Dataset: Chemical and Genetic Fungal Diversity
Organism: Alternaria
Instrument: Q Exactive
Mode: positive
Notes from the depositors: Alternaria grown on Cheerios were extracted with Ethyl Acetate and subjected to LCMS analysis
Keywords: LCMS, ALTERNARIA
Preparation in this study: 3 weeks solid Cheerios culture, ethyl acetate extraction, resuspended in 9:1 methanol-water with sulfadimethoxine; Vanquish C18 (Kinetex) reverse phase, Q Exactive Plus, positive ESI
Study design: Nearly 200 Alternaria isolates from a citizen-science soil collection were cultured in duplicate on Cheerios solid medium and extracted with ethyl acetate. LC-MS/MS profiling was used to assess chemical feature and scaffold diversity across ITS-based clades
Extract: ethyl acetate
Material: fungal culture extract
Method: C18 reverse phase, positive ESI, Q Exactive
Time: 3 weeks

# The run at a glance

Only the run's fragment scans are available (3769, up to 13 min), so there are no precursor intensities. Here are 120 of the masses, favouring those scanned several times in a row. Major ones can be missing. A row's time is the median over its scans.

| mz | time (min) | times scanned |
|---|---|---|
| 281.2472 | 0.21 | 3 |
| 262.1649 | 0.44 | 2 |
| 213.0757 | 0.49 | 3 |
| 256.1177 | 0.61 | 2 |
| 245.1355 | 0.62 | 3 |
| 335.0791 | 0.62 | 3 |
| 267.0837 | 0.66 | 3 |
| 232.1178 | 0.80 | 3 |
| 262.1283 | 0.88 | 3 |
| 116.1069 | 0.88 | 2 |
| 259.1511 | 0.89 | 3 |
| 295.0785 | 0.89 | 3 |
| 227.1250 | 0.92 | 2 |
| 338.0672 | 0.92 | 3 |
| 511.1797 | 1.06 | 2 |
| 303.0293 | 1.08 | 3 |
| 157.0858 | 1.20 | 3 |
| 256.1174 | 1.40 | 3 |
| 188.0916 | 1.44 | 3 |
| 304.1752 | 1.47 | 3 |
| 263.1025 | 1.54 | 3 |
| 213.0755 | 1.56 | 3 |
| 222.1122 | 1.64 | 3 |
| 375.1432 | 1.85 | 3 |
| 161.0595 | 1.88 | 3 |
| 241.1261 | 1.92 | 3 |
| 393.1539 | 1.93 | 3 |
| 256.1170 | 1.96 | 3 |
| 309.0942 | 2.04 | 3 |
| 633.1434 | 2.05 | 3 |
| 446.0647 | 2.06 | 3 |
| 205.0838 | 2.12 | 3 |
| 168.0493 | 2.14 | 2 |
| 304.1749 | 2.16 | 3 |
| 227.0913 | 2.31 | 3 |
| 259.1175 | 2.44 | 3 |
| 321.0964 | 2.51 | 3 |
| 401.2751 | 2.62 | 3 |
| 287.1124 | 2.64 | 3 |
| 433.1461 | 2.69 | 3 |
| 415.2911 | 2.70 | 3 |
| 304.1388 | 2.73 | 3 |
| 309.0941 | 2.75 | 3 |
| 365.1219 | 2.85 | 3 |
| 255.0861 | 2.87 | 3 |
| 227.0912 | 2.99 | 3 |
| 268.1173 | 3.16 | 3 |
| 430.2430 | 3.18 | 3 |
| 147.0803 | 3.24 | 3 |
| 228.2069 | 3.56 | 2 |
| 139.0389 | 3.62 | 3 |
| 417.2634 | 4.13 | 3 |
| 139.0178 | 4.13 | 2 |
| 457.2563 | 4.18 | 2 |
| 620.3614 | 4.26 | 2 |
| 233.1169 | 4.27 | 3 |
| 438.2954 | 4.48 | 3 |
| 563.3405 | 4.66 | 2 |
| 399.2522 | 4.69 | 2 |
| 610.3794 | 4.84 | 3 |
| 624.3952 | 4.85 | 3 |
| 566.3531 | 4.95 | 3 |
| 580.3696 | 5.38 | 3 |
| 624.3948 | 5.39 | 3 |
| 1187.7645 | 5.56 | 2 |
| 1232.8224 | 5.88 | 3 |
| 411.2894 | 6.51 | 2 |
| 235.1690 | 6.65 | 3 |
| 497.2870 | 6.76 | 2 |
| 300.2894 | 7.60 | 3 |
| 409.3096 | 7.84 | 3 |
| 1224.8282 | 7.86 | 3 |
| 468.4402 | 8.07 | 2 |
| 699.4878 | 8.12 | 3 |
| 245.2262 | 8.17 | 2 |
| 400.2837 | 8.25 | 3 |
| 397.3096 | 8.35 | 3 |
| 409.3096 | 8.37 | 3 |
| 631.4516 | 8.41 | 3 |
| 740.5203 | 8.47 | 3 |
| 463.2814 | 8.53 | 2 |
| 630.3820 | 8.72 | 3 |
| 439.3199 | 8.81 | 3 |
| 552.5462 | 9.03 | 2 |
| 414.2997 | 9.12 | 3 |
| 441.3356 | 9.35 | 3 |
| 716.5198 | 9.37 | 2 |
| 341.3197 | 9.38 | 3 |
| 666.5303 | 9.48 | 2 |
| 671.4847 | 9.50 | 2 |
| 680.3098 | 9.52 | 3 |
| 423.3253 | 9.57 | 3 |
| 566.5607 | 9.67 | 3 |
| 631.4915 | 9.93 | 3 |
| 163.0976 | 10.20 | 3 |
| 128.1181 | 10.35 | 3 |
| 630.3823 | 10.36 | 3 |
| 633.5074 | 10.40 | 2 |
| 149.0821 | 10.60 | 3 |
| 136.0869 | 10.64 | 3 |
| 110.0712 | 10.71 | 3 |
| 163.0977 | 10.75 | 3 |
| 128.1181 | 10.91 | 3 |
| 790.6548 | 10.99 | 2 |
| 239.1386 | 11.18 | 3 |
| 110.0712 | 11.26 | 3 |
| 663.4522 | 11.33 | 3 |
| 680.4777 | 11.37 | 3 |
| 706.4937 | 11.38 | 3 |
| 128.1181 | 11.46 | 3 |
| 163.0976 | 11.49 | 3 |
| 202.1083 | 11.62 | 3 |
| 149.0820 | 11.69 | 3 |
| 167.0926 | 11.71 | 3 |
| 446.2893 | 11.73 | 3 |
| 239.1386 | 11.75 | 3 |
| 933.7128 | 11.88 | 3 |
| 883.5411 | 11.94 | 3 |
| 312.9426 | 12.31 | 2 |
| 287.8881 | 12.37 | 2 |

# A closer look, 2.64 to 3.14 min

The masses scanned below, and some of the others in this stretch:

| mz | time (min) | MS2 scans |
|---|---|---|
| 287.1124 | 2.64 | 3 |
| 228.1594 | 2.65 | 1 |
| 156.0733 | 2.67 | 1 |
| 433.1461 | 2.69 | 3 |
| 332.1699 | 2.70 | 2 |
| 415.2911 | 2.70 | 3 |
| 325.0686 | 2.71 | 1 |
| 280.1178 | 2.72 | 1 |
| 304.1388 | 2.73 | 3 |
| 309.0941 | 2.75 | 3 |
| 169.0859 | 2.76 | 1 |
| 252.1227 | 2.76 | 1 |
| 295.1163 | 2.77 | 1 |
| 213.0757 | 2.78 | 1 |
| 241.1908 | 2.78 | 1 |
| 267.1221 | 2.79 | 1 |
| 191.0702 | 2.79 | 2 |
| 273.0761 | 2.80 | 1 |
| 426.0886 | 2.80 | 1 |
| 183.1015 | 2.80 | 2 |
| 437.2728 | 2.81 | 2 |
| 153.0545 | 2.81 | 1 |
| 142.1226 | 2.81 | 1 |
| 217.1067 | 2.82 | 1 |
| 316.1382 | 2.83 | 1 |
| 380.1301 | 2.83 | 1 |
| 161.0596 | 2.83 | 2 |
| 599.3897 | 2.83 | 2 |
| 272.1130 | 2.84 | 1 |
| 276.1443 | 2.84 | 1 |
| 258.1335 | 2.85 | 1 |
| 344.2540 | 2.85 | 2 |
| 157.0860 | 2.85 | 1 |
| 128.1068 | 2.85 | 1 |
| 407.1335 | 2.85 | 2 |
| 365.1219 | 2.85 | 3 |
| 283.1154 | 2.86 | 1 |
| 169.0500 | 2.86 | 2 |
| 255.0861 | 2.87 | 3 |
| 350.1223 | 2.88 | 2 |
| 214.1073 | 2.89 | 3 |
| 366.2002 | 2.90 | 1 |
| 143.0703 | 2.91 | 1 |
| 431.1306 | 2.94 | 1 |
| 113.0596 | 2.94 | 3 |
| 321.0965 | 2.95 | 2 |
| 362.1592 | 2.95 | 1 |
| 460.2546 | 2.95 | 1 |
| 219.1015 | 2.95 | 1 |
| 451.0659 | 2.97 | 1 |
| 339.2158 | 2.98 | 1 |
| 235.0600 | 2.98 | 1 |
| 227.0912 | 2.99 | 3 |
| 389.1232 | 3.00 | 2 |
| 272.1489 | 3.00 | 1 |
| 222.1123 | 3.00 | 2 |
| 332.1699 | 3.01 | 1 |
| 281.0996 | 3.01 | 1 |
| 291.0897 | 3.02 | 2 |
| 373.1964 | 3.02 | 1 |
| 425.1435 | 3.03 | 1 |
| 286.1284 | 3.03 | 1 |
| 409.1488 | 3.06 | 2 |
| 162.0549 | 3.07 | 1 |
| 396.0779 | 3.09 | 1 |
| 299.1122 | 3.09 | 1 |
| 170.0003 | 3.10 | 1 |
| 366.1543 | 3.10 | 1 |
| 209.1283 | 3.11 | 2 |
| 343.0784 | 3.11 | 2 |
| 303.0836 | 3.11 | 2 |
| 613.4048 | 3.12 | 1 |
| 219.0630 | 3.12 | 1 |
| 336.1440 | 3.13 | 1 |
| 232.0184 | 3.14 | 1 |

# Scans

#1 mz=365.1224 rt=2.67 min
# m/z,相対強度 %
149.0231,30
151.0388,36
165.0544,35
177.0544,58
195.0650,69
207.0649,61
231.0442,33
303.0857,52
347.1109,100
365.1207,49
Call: Tentative composition C18H21O8+.
Assigned peaks: 149.0231: C8H5O3+; 151.0388: C8H7O3+; 165.0544: C9H9O3+; 177.0544: C10H9O3+; 195.0650: C10H11O4+; 207.0649: C11H11O4+; 303.0857: C16H15O6+ (loss of C2H6O2); 347.1109: C18H19O7+ (loss of H2O); 365.1207: C18H21O8+ (precursor)

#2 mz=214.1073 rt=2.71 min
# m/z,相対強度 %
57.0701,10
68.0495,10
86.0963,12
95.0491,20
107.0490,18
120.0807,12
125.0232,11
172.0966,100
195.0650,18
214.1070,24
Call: Composition C10H16NO4+; not identified further.
Assigned peaks: 57.0701: C4H9+; 95.0491: C6H7O+; 107.0490: C7H7O+; 125.0232: C6H5O3+ (loss of C4H11NO); 172.0966: C8H14NO3+ (loss of C2H2O); 214.1070: C10H16NO4+ (precursor)

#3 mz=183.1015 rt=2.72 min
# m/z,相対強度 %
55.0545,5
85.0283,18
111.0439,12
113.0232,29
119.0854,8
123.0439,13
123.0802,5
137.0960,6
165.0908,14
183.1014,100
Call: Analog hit: 6-Pentyl-2H-pyran-2-one | CCCCCc1cccc(=O)o1 | [M+H]+ | delta +15.9949 | +O. Ion C10H15O3+, neutral C10H14O3. The link is tentative.
Assigned peaks: 55.0545: C4H7+; 85.0283: C4H5O2+ (loss of C6H10O); 111.0439: C6H7O2+ (loss of C4H8O); 113.0232: C5H5O3+ (loss of C5H10); 123.0439: C7H7O2+ (loss of C3H8O); 123.0802: C8H11O+ (loss of C2H4O2); 137.0960: C9H13O+ (loss of CH2O2); 165.0908: C10H13O2+ (loss of H2O); 183.1014: C10H15O3+ (precursor)

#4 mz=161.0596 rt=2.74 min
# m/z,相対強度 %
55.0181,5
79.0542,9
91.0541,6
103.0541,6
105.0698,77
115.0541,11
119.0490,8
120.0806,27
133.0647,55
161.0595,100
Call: Precursor loses CO to 133.0647, C2H2O to 119.0490, CH2O2 to 115.0541. Low-mass fragments fit 115.0541 C9H7+, 105.0698 C8H9+, 103.0541 C8H7+, 91.0541 C7H7+, 79.0542 C6H7+, 55.0181 C3H3O+.

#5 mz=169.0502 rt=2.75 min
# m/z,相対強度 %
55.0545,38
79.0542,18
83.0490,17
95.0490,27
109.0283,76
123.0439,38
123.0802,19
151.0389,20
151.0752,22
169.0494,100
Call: C8H9O4+; most likely C8H8O4 as [M+H]+. No structure assigned.
Assigned peaks: 55.0545: C4H7+; 79.0542: C6H7+ (loss of C2H2O4); 83.0490: C5H7O+ (loss of C3H2O3); 95.0490: C6H7O+ (loss of C2H2O3); 109.0283: C6H5O2+ (loss of C2H4O2); 123.0439: C7H7O2+ (loss of CH2O2); 151.0389: C8H7O3+ (loss of H2O); 169.0494: C8H9O4+ (precursor)
Candidates for C8H8O4 [M+H]+, with the chance of each: Norcantharidin, O=C1OC(=O)C2C3CCC(O3)C12: 9%; 5,7,9-trioxatricyclo[6.3.0.02,6]undec-10-en-4-one, O=C1CC2C(O1)OC1OC=CC12: 4%; something else: 87%

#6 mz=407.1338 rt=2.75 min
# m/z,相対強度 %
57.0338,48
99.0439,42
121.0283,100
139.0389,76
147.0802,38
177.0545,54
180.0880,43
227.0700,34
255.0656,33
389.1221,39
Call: Formula only (level 4): C20H22O9, [M+H]+.
Assigned peaks: 57.0338: C3H5O+; 99.0439: C5H7O2+; 121.0283: C7H5O2+; 139.0389: C7H7O3+; 147.0802: C10H11O+; 177.0545: C10H9O3+; 227.0700: C14H11O3+; 255.0656: C15H11O4+; 389.1221: C20H21O8+ (loss of H2O)

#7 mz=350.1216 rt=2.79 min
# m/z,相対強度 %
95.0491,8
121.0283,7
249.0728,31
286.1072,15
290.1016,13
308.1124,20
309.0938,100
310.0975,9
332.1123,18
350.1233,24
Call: Tentative composition C17H20NO7+. A better scan would help confirm this. Much of the strong signal is not assigned to this ion.

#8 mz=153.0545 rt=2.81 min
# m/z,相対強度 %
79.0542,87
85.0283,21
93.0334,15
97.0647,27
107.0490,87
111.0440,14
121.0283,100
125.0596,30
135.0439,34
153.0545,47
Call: Composition C8H9O3+; not identified further. Possibly formed in the source.
Assigned peaks: 79.0542: C6H7+ (loss of C2H2O3); 85.0283: C4H5O2+ (loss of C4H4O); 93.0334: C6H5O+ (loss of C2H4O2); 97.0647: C6H9O+ (loss of C2O2); 107.0490: C7H7O+ (loss of CH2O2); 111.0440: C6H7O2+ (loss of C2H2O); 121.0283: C7H5O2+ (loss of CH4O); 125.0596: C7H9O2+ (loss of CO); 135.0439: C8H7O2+ (loss of H2O); 153.0545: C8H9O3+ (precursor)

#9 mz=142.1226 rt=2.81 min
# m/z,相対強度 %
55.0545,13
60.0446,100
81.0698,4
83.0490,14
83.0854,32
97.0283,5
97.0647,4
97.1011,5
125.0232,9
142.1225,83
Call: C8H16NO+; most likely C8H15NO as [M+H]+. No structure assigned.
Assigned peaks: 55.0545: C4H7+ (loss of C4H9NO); 60.0446: C2H6NO+ (loss of C6H10); 83.0490: C5H7O+ (loss of C3H9N); 83.0854: C6H11+ (loss of C2H5NO); 97.1011: C7H13+ (loss of CH3NO); 142.1225: C8H16NO+ (precursor)
Candidates for C8H15NO [M+H]+, with the chance of each: N-Cyclohexylacetamide, CC(=O)NC1CCCCC1: 47%; something else: 53%

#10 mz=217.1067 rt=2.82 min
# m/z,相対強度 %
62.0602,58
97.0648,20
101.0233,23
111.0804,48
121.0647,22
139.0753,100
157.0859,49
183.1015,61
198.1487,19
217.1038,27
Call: C10H17O5+; most likely C10H16O5 as [M+H]+. No structure assigned.
Assigned peaks: 97.0648: C6H9O+; 101.0233: C4H5O3+; 111.0804: C7H11O+; 121.0647: C8H9O+; 139.0753: C8H11O2+ (loss of C2H6O3); 157.0859: C8H13O3+ (loss of C2H4O2)

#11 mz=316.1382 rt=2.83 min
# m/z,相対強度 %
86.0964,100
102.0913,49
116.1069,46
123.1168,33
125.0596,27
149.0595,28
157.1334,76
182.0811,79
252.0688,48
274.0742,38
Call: Composition C14H22NO7+; not identified further. A better scan would help confirm this.
Assigned peaks: 86.0964: C5H12N+; 102.0913: C5H12NO+; 116.1069: C6H14NO+; 123.1168: C9H15+; 125.0596: C7H9O2+; 149.0595: C9H9O2+; 182.0811: C9H12NO3+

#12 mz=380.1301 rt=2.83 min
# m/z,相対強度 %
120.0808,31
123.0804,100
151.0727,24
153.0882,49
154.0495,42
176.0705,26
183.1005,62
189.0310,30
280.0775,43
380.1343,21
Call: Low-mass fragments fit 154.0495 C7H8NO3+, 123.0804 C8H11O+, 120.0808 C8H10N+.

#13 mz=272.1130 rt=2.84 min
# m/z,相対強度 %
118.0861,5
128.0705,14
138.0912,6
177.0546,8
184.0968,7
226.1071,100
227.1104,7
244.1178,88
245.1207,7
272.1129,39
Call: C12H18NO6+; most likely C12H17NO6 as [M+H]+. No structure assigned. A better scan would help confirm this.
Assigned peaks: 118.0861: C5H12NO2+; 128.0705: C6H10NO2+; 138.0912: C8H12NO+; 177.0546: C10H9O3+; 184.0968: C9H14NO3+ (loss of C3H4O3); 226.1071: C11H16NO4+ (loss of CH2O2); 244.1178: C11H18NO5+ (loss of CO); 272.1129: C12H18NO6+ (precursor)

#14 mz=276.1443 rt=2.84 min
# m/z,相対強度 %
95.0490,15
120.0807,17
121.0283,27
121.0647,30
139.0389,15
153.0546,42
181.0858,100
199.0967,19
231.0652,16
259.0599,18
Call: Tentative composition C12H22NO6+. A better scan would help confirm this.
Assigned peaks: 95.0490: C6H7O+; 120.0807: C8H10N+; 121.0283: C7H5O2+; 121.0647: C8H9O+; 139.0389: C7H7O3+; 181.0858: C10H13O3+; 199.0967: C10H15O4+ (loss of C2H7NO2)

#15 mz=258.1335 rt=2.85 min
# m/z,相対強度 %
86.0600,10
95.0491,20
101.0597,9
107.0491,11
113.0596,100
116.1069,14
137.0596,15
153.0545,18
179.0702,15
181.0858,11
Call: Tentative composition C12H20NO5+.
Assigned peaks: 86.0600: C4H8NO+; 95.0491: C6H7O+; 101.0597: C5H9O2+; 107.0491: C7H7O+; 113.0596: C6H9O2+; 116.1069: C6H14NO+; 137.0596: C8H9O2+; 153.0545: C8H9O3+; 179.0702: C10H11O3+; 181.0858: C10H13O3+ (loss of C2H7NO2)

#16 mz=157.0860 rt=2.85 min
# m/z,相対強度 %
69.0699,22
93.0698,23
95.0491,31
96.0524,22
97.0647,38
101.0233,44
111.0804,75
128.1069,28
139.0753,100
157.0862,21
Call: Level 4: C8H13O3+.
Assigned peaks: 69.0699: C5H9+ (loss of C3H4O3); 93.0698: C7H9+ (loss of CH2O2 + H2O); 95.0491: C6H7O+ (loss of C2H6O2); 97.0647: C6H9O+ (loss of C2H4O2); 101.0233: C4H5O3+ (loss of C4H8); 111.0804: C7H11O+ (loss of CH2O2); 139.0753: C8H11O2+ (loss of H2O); 157.0862: C8H13O3+ (precursor)

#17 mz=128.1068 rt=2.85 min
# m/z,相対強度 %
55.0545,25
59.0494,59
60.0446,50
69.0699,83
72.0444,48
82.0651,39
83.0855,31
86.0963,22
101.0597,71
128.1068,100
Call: Composition C7H14NO+; not identified further.
Assigned peaks: 55.0545: C4H7+ (loss of C3H7NO); 59.0494: C3H7O+ (loss of C4H7N); 60.0446: C2H6NO+ (loss of C5H8); 69.0699: C5H9+ (loss of C2H5NO); 72.0444: C3H6NO+ (loss of C4H8); 82.0651: C5H8N+ (loss of C2H6O); 83.0855: C6H11+ (loss of CH3NO); 86.0963: C5H12N+ (loss of C2H2O); 128.1068: C7H14NO+ (precursor)

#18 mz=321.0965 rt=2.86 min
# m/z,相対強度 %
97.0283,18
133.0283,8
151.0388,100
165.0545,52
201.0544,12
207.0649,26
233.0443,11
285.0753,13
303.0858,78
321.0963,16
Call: Composition C16H17O7+; not identified further.
Assigned peaks: 97.0283: C5H5O2+; 133.0283: C8H5O2+; 151.0388: C8H7O3+; 165.0545: C9H9O3+; 201.0544: C12H9O3+; 207.0649: C11H11O4+; 233.0443: C12H9O5+ (loss of C4H8O2); 285.0753: C16H13O5+ (loss of 2 H2O); 303.0858: C16H15O6+ (loss of H2O); 321.0963: C16H17O7+ (precursor)

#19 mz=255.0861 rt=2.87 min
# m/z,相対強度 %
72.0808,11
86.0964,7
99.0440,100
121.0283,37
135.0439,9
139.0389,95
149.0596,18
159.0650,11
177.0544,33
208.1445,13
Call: Composition C12H15O6+; not identified further.
Assigned peaks: 99.0440: C5H7O2+; 121.0283: C7H5O2+; 135.0439: C8H7O2+; 139.0389: C7H7O3+; 149.0596: C9H9O2+; 159.0650: C7H11O4+ (loss of C5H4O2); 177.0544: C10H9O3+ (loss of C2H6O3)

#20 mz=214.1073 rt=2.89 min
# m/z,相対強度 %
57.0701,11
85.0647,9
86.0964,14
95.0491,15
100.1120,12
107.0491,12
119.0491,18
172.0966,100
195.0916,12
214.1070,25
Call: Composition C10H16NO4+; not identified further.
Assigned peaks: 57.0701: C4H9+; 85.0647: C5H9O+; 95.0491: C6H7O+; 107.0491: C7H7O+; 119.0491: C8H7O+; 172.0966: C8H14NO3+ (loss of C2H2O); 214.1070: C10H16NO4+ (precursor)

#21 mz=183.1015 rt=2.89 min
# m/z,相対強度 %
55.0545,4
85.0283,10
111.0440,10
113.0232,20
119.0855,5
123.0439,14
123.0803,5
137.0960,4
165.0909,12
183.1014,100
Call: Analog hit: 4-tert-Butylcatechol | CC(C)(C)c1ccc(O)c(O)c1 | [M+H]+ | delta +15.9949 | +O. Formula C10H14O3, [M+H]+. The link is tentative.
Assigned peaks: 55.0545: C4H7+; 85.0283: C4H5O2+ (loss of C6H10O); 111.0440: C6H7O2+ (loss of C4H8O); 113.0232: C5H5O3+ (loss of C5H10); 123.0439: C7H7O2+ (loss of C3H8O); 123.0803: C8H11O+ (loss of C2H4O2); 137.0960: C9H13O+ (loss of CH2O2); 165.0909: C10H13O2+ (loss of H2O); 183.1014: C10H15O3+ (precursor)

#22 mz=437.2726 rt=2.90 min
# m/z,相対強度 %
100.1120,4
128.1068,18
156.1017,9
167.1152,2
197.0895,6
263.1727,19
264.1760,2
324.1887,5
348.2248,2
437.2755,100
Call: Tentative composition C20H38N4NaO5+.
Assigned peaks: 100.1120: C6H14N+; 128.1068: C7H14NO+; 156.1017: C8H14NO2+; 167.1152: C7H16N2NaO+; 197.0895: C7H14N2NaO3+; 263.1727: C13H24N2NaO2+; 324.1887: C14H27N3NaO4+; 348.2248: C17H31N3NaO3+ (loss of C3H7NO2); 437.2755: C20H38N4NaO5+ (precursor)

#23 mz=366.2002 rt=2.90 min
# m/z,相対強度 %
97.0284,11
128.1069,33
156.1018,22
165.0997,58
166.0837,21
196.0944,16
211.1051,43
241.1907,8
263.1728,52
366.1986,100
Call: C16H29N3NaO5+; most likely C16H29N3O5 as [M+Na]+. No structure assigned.
Assigned peaks: 97.0284: C5H5O2+; 128.1069: C7H14NO+; 156.1018: C8H14NO2+; 165.0997: C7H14N2NaO+; 166.0837: C7H13NNaO2+; 196.0944: C8H15NNaO3+; 211.1051: C8H16N2NaO3+; 241.1907: C13H25N2O2+; 263.1728: C13H24N2NaO2+; 366.1986: C16H29N3NaO5+ (precursor)

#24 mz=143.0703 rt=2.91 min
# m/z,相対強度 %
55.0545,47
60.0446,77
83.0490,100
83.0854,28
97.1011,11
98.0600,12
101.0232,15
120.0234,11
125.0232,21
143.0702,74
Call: Composition C7H11O3+; not identified further.
Assigned peaks: 55.0545: C4H7+ (loss of C3H4O3); 83.0490: C5H7O+ (loss of C2H4O2); 101.0232: C4H5O3+ (loss of C3H6); 143.0702: C7H11O3+ (precursor)

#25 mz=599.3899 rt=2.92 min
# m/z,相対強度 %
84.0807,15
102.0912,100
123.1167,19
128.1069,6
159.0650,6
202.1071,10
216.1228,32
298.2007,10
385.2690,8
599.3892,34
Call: Candidate ion formulas, none certain: C31H55N2O9+ 0.60. Under C31H55N2O9+: peaks explained: 385.2690 C20H37N2O5+, 298.2007 C16H28NO4+, 216.1228 C10H18NO4+, 202.1071 C9H16NO4+, 159.0650 C7H11O4+, 128.1069 C7H14NO+, 123.1167 C9H15+, 102.0912 C5H12NO+, 84.0807 C5H10N+.

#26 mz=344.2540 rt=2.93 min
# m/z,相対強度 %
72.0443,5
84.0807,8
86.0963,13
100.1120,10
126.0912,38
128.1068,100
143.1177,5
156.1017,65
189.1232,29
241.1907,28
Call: Tentative composition C17H34N3O4+.
Assigned peaks: 72.0443: C3H6NO+; 84.0807: C5H10N+; 86.0963: C5H12N+; 100.1120: C6H14N+; 126.0912: C7H12NO+; 128.1068: C7H14NO+; 143.1177: C7H15N2O+; 156.1017: C8H14NO2+; 189.1232: C8H17N2O3+; 241.1907: C13H25N2O2+

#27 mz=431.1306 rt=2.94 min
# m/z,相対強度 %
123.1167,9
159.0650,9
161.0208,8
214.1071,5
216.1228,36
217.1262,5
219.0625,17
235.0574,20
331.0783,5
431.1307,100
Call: Tentative composition C20H24NaO9+. A better scan would help confirm this.
Assigned peaks: 123.1167: C9H15+; 159.0650: C7H11O4+; 161.0208: C7H6NaO3+; 219.0625: C10H12NaO4+; 235.0574: C10H12NaO5+; 331.0783: C15H16NaO7+; 431.1307: C20H24NaO9+ (precursor)

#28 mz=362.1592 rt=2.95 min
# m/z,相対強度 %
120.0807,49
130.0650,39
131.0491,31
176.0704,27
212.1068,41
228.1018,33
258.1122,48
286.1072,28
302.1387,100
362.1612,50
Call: C19H24NO6+; most likely C19H23NO6 as [M+H]+. No structure assigned.
Assigned peaks: 120.0807: C8H10N+; 130.0650: C9H8N+; 131.0491: C9H7O+; 176.0704: C10H10NO2+; 212.1068: C14H14NO+; 228.1018: C14H14NO2+; 258.1122: C15H16NO3+; 286.1072: C16H16NO4+ (loss of C3H8O2); 302.1387: C17H20NO4+ (loss of C2H4O2); 362.1612: C19H24NO6+ (precursor)

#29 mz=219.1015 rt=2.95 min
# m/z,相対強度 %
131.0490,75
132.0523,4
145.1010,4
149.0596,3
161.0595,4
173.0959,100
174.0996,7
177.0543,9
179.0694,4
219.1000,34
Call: Composition C13H15O3+; not identified further.
Assigned peaks: 131.0490: C9H7O+ (loss of C4H8O2); 173.0959: C12H13O+ (loss of CH2O2); 177.0543: C10H9O3+ (loss of C3H6); 179.0694: C10H11O3+ (loss of C3H4); 219.1000: C13H15O3+ (precursor)

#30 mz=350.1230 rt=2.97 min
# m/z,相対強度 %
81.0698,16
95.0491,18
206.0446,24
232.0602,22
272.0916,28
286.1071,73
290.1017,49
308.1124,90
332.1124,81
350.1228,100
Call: C17H20NO7+; most likely C17H19NO7 as [M+H]+. No structure assigned.
Assigned peaks: 81.0698: C6H9+; 95.0491: C6H7O+; 206.0446: C10H8NO4+; 232.0602: C12H10NO4+; 272.0916: C15H14NO4+ (loss of C2H6O3); 286.1071: C16H16NO4+ (loss of CH2O2 + H2O); 290.1017: C15H16NO5+ (loss of C2H4O2); 308.1124: C15H18NO6+ (loss of C2H2O); 332.1124: C17H18NO6+ (loss of H2O); 350.1228: C17H20NO7+ (precursor)

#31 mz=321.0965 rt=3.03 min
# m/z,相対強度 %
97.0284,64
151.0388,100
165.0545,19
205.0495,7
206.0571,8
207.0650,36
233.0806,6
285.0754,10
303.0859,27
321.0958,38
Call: Composition C16H17O7+; not identified further.
Assigned peaks: 97.0284: C5H5O2+; 151.0388: C8H7O3+; 165.0545: C9H9O3+; 205.0495: C11H9O4+; 207.0650: C11H11O4+; 233.0806: C13H13O4+ (loss of C3H4O3); 285.0754: C16H13O5+ (loss of 2 H2O); 303.0859: C16H15O6+ (loss of H2O); 321.0958: C16H17O7+ (precursor)

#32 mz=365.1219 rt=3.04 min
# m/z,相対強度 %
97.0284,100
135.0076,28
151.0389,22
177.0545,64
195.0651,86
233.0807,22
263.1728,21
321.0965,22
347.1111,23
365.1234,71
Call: C18H21O8+; most likely C18H20O8 as [M+H]+. No structure assigned.
Assigned peaks: 97.0284: C5H5O2+; 151.0389: C8H7O3+; 177.0545: C10H9O3+; 195.0651: C10H11O4+; 233.0807: C13H13O4+; 321.0965: C16H17O7+ (loss of C2H4O); 347.1111: C18H19O7+ (loss of H2O); 365.1234: C18H21O8+ (precursor)

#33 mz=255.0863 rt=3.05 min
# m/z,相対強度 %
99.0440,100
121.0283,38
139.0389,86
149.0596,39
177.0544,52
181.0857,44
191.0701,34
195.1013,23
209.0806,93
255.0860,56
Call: Composition C12H15O6+; not identified further.
Assigned peaks: 99.0440: C5H7O2+; 121.0283: C7H5O2+; 139.0389: C7H7O3+; 149.0596: C9H9O2+; 177.0544: C10H9O3+ (loss of C2H6O3); 181.0857: C10H13O3+ (loss of C2H2O3); 191.0701: C11H11O3+ (loss of CH2O2 + H2O); 209.0806: C11H13O4+ (loss of CH2O2); 255.0860: C12H15O6+ (precursor)

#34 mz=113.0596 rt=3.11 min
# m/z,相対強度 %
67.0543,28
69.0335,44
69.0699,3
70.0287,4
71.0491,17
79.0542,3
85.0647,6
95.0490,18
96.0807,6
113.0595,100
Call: Composition C6H9O2+; not identified further.
Assigned peaks: 67.0543: C5H7+ (loss of CH2O2); 69.0335: C4H5O+ (loss of C2H4O); 69.0699: C5H9+ (loss of CO2); 71.0491: C4H7O+ (loss of C2H2O); 85.0647: C5H9O+ (loss of CO); 95.0490: C6H7O+ (loss of H2O); 113.0595: C6H9O2+ (precursor)

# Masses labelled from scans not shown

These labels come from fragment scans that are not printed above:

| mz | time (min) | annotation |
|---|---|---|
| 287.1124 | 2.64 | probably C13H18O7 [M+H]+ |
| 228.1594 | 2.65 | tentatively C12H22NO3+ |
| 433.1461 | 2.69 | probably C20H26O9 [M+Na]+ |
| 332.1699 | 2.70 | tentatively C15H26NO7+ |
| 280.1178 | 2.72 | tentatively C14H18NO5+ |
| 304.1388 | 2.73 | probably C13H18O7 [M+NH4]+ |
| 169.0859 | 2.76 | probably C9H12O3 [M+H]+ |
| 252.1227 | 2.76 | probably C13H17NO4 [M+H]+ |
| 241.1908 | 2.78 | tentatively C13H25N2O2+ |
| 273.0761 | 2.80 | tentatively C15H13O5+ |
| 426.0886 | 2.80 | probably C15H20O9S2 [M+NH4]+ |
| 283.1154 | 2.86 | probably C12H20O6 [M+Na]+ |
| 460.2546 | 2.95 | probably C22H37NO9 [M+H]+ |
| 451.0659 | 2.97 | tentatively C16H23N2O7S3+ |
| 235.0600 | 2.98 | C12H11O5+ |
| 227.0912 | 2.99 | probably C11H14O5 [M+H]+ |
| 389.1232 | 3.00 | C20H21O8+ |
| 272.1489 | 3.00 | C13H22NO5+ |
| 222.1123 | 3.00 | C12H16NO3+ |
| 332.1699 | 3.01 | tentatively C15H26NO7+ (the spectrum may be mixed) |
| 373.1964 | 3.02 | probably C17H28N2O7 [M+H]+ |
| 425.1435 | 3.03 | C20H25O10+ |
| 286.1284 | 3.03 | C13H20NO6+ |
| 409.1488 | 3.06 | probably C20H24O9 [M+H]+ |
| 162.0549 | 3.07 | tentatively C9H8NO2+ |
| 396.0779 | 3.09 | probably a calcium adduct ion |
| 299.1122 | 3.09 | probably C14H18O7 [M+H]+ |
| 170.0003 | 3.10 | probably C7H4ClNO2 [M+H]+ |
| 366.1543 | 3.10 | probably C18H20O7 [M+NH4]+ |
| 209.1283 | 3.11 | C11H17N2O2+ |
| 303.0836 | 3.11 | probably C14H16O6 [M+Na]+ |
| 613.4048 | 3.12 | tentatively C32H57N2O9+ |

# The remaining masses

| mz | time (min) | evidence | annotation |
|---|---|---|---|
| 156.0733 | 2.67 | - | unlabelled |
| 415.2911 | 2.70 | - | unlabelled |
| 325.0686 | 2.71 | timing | probably [M+K]+ of the molecule that gives 287.1124 (C13H18O7) |
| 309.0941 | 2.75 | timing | probably [M+Na]+ of the molecule that gives 304.1388 (C13H18O7) |
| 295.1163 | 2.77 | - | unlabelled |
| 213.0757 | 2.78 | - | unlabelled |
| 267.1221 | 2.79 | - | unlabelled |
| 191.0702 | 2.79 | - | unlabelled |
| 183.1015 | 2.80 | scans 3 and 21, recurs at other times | probably C10H14O3 [M+H]+ (perhaps background, or a peak's tail) |
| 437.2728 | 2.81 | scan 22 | tentatively C20H38N4NaO5+ |
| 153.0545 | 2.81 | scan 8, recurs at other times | C8H9O3+ (perhaps background, or a peak's tail) |
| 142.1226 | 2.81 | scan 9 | probably C8H15NO [M+H]+ |
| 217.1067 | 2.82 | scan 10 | probably C10H16O5 [M+H]+ |
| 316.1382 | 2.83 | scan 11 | probably C14H22NO7+ |
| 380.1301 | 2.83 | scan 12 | unlabelled |
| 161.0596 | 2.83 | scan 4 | unlabelled |
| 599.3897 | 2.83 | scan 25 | unlabelled |
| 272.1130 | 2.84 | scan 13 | probably C12H17NO6 [M+H]+ |
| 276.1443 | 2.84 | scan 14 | tentatively C12H22NO6+ |
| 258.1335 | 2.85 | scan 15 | tentatively C12H20NO5+ |
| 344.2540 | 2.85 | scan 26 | tentatively C17H34N3O4+ |
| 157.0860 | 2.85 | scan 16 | C8H13O3+ |
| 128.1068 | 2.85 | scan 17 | C7H14NO+ |
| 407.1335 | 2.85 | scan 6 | probably C20H22O9 [M+H]+ |
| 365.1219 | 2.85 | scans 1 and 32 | probably C18H20O8 [M+H]+ |
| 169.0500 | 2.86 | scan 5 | probably C8H8O4 [M+H]+ |
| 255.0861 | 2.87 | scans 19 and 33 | C12H15O6+ |
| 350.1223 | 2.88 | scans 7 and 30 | probably C17H19NO7 [M+H]+ |
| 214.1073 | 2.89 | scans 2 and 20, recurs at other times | C10H16NO4+ (perhaps background, or a peak's tail) |
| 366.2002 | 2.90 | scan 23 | probably C16H29N3O5 [M+Na]+ |
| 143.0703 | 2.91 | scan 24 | C7H11O3+ |
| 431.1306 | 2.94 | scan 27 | tentatively C20H24NaO9+ |
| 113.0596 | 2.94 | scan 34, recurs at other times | C6H9O2+ (perhaps background, or a peak's tail) |
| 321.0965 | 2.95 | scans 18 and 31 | C16H17O7+ |
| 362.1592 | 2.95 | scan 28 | probably C19H23NO6 [M+H]+ |
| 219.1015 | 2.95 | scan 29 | C13H15O3+ |
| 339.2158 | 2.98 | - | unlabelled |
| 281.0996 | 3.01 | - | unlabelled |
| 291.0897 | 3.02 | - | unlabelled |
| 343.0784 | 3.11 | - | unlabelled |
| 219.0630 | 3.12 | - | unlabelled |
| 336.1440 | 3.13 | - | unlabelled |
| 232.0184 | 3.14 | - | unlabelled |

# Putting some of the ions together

- At 2.64 min, 2 masses probably come from one molecule, C13H18O7: 287.1124 [M+H]+ and 325.0686 [M+K]+.
- At 2.73 min, 2 masses probably come from one molecule, C13H18O7: 304.1388 [M+NH4]+ and 309.0941 [M+Na]+.